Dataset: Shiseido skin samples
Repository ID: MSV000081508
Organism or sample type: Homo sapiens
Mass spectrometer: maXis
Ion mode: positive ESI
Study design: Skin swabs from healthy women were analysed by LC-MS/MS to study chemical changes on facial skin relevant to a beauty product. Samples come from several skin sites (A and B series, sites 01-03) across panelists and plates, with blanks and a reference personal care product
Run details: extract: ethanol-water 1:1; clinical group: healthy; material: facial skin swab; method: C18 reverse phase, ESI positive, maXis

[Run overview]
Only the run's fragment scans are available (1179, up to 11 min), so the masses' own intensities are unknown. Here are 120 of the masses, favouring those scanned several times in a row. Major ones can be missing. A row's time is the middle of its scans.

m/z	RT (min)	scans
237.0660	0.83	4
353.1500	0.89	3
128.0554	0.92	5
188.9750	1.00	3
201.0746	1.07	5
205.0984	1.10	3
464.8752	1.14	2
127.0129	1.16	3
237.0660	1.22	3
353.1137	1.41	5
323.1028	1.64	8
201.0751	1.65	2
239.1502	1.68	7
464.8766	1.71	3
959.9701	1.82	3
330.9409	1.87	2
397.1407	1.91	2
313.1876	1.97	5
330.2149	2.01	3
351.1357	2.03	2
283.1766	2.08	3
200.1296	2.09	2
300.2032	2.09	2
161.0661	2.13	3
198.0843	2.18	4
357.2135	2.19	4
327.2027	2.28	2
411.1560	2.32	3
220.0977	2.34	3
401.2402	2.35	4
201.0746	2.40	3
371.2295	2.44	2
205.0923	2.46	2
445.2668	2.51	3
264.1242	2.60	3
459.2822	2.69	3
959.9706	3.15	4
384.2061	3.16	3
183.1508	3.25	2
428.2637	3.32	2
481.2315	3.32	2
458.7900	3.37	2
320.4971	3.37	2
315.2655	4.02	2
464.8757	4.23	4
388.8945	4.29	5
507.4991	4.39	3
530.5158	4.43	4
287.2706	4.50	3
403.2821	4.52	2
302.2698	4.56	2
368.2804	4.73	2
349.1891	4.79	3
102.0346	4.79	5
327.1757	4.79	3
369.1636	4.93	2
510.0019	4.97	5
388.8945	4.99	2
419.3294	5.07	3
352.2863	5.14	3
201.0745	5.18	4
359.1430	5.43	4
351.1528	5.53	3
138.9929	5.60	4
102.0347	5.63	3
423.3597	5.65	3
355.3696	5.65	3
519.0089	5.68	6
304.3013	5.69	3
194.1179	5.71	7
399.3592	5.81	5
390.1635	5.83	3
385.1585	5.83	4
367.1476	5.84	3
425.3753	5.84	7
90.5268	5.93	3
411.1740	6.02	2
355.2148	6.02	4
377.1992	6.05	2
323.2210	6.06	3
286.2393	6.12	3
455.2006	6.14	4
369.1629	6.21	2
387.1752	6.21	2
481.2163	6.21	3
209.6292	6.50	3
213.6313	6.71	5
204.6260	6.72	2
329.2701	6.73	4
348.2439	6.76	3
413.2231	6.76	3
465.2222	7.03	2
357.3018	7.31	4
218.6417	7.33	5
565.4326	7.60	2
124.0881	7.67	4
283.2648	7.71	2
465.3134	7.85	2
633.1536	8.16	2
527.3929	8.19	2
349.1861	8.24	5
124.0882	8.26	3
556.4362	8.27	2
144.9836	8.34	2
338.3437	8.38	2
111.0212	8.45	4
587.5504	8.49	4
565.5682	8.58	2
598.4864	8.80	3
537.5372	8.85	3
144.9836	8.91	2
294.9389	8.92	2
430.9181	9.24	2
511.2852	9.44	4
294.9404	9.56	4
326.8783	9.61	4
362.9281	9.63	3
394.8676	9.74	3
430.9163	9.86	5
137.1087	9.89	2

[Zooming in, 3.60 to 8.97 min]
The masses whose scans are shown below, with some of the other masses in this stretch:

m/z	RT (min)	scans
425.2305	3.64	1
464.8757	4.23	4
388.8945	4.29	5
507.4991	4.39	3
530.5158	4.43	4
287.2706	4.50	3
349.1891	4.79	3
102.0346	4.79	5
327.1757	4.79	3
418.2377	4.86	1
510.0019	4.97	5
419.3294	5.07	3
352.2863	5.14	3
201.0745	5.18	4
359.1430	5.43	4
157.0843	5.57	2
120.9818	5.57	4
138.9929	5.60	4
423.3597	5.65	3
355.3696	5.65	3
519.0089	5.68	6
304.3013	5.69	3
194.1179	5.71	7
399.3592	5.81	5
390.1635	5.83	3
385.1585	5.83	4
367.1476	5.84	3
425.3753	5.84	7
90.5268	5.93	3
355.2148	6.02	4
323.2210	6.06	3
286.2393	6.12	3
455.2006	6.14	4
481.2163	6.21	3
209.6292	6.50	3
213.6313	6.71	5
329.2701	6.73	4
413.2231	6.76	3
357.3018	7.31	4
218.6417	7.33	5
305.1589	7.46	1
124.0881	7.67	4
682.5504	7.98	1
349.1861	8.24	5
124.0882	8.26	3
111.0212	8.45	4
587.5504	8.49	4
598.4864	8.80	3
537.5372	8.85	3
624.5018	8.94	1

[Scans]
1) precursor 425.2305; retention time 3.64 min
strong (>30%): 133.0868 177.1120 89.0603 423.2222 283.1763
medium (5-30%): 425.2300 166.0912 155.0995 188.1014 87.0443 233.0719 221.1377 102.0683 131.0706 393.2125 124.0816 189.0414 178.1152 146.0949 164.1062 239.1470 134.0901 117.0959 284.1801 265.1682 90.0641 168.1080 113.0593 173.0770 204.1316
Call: Low-mass fragments fit 89.0603 C4H9O2+, 87.0443 C4H7O2+. Often a marker: 89.0603 (polyethylene glycol unit); isomers are possible.

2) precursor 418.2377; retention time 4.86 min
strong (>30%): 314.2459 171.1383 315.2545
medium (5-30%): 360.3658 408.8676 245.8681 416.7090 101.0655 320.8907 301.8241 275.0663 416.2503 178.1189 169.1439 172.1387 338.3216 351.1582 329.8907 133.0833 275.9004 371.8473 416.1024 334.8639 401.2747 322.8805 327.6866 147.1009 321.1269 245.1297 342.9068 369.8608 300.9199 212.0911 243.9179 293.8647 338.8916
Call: Tentative formulas, best first: C20H37NO6P+ 0.13.

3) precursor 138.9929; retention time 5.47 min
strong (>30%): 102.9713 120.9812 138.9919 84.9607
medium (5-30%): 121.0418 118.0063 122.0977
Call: Reads as calcium adduct ion (CaCH7O5+). Confidence 0.79.

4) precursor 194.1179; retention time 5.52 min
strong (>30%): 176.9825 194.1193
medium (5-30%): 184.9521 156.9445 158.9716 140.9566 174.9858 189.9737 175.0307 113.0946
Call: Best ion formula, uncertain: C11H16NO2+. A better scan would help confirm this. Much of the strong signal is not assigned to this ion.

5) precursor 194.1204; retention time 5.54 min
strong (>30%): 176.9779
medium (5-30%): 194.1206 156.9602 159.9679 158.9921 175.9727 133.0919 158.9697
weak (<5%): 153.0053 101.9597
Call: Reads as inorganic or metal-containing ion. A better scan would help confirm this. Confidence 0.76.

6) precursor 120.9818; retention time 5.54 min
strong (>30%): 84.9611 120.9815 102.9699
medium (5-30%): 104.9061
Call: Reads as inorganic or metal-containing ion. A better scan would help confirm this. Confidence 0.77.

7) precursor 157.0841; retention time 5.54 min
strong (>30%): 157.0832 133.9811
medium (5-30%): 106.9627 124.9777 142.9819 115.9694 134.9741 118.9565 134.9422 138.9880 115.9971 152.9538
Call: Reads as inorganic or metal-containing ion. A better scan would help confirm this. Confidence 0.74.

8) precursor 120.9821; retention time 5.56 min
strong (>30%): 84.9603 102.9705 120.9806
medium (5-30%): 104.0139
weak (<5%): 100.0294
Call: Reads as inorganic or metal-containing ion. A better scan would help confirm this. Confidence 0.76.

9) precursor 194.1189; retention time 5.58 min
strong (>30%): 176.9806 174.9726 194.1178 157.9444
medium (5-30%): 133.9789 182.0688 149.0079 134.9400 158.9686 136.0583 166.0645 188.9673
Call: Reads as inorganic or metal-containing ion. A better scan would help confirm this. Confidence 0.75.

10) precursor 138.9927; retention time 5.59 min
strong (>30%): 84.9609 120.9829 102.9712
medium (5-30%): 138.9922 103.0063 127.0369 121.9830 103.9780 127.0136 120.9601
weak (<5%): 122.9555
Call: Reads as calcium adduct ion (CaCH7O5+). Confidence 0.79.

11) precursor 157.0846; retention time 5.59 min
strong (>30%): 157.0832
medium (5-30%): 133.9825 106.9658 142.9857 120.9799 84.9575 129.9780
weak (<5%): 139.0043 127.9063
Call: Reads as inorganic or metal-containing ion. Confidence 0.80.

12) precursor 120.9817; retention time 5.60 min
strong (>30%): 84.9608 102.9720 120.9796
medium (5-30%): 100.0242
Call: Reads as calcium adduct ion (CaCH5O4+). A better scan would help confirm this. Confidence 0.81.

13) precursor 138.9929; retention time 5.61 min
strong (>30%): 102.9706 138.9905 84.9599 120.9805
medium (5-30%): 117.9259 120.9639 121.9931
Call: Reads as calcium adduct ion (CaCH7O5+). Confidence 0.79.

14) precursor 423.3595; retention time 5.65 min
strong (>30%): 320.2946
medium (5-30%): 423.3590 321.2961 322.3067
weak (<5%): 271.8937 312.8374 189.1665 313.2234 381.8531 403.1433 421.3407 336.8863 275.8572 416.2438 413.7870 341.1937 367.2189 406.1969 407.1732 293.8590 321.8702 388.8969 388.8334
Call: Best ion formula, uncertain: C25H47N2O3+. A better scan would help confirm this. Confidence 0.72.
Structure candidates for C25H46N2O3 [M+H]+, most likely first:
  28% CCCCCC=CCC=CCCCCCCCC(=O)NCCC[N+](C)(C)CC(=O)[O-]
  72% not listed
Peaks:
  423.3590 C25H47N2O3+ precursor
  320.2946 C21H38NO+

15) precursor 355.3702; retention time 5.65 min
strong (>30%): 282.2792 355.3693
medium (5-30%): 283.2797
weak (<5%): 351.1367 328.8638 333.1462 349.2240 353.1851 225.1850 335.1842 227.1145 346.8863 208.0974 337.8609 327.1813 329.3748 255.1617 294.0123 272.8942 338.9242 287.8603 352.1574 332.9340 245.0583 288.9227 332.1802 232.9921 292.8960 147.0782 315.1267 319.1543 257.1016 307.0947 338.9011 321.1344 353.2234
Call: Best ion formula, uncertain: C22H47N2O+. A better scan would help confirm this. Confidence 0.76.
Peaks:
  355.3693 C22H47N2O+ precursor
  282.2792 C18H36NO+ loss of C4H11N

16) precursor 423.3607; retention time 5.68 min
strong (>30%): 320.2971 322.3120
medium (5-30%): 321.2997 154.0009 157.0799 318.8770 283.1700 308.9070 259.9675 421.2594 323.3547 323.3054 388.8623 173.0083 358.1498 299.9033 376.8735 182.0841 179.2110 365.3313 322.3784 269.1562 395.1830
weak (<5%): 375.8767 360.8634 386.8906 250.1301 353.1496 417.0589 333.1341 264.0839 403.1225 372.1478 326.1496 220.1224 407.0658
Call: Best ion formula, uncertain: C25H47N2O3+. A better scan would help confirm this. Confidence 0.68.
Structure candidates, most likely first:
  27% CCCCCCC(O)CC=CCCCCCCCC(=O)NCCC[N+](C)(C)CC(=O)[O-] as [M+H-H2O]+
  4% CCCCCC=CCC=CCCCCCCCC(=O)NCCC[N+](C)(C)CC(=O)[O-] as [M+H]+
  69% not listed
Peaks:
  323.3054 C20H39N2O+
  322.3120 C21H40NO+
  320.2971 C21H38NO+

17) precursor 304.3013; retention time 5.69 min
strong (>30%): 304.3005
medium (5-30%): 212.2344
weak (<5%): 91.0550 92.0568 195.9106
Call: Ion formula C21H38N+; adduct and structure open. A better scan would help confirm this.

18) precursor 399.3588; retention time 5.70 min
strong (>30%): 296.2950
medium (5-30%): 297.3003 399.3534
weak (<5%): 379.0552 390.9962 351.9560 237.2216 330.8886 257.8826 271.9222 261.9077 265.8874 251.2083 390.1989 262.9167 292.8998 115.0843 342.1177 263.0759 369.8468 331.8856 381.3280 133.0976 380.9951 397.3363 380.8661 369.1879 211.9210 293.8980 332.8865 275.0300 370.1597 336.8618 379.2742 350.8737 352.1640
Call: Tentatively pendecamaine, CCCCCCCCCCCCCCCC(=O)NCCC[N+](C)(C)CC(=O)[O-] or a related isomer (C23H46N2O3, [M+H]+). A better scan would help confirm this. Confidence 0.70.
Peaks:
  296.2950 C19H38NO+

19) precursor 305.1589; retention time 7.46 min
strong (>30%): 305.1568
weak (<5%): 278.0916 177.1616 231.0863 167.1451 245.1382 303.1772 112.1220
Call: Mass differences fit C2H4O2 to 245.1382. Low-mass fragments fit 167.1451 C11H19O+.

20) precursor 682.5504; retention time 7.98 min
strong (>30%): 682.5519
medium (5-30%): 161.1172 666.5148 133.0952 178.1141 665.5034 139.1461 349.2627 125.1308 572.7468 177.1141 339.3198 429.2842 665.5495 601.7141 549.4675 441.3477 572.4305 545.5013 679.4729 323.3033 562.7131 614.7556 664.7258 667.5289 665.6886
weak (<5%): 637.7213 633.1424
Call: Best ion formula, uncertain: C36H76NO10+. Another ion of the same compound would help confirm this.

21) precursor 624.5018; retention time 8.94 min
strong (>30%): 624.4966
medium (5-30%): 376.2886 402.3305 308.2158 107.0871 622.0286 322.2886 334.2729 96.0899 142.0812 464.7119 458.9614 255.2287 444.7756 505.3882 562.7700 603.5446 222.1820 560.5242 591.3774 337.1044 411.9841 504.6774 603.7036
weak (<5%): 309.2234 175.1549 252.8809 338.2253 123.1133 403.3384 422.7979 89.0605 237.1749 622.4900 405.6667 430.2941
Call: Low-mass fragments fit 107.0871 C8H11+, 89.0605 C4H9O2+. Often a marker: 89.0605 (polyethylene glycol unit); isomers are possible.

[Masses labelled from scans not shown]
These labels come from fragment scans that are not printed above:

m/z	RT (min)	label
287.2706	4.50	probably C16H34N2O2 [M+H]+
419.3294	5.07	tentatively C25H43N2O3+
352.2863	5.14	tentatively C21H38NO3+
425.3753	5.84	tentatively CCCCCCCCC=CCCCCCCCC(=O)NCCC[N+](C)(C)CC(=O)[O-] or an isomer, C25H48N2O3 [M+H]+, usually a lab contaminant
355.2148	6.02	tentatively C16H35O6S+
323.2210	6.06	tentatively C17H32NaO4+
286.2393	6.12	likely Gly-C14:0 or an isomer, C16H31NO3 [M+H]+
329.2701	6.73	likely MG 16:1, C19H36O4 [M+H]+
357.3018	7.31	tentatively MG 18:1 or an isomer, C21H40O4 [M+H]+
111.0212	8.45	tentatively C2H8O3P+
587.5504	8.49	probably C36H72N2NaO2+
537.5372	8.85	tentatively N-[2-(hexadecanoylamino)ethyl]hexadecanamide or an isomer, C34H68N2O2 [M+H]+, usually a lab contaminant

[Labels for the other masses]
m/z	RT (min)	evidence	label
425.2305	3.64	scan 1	unknown
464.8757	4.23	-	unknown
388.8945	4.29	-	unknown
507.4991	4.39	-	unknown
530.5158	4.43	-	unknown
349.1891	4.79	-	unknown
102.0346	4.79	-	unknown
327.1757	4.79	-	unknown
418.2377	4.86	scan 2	unknown
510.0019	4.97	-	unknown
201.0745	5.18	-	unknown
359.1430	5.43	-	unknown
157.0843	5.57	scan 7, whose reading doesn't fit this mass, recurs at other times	unknown (perhaps background, or a peak's tail)
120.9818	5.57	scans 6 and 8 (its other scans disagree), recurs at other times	probably an inorganic or metal-containing ion (perhaps background, or a peak's tail)
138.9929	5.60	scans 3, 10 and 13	probably a calcium adduct ion
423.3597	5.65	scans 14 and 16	tentatively C25H47N2O3+
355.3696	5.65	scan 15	tentatively C22H47N2O+
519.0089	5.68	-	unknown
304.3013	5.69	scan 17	probably C21H38N+
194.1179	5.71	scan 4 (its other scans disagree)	tentatively C11H16NO2+ (the spectrum may be mixed)
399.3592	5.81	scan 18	tentatively pendecamaine or an isomer, C23H46N2O3 [M+H]+, usually a lab contaminant
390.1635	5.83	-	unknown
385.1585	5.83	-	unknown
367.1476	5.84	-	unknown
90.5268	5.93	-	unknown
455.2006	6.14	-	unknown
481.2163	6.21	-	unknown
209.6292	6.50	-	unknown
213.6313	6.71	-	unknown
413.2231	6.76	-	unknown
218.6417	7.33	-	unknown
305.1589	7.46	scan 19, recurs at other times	unknown (perhaps background, or a peak's tail)
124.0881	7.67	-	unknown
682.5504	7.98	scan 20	tentatively C36H76NO10+
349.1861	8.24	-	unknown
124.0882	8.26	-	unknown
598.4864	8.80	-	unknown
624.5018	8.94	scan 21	unknown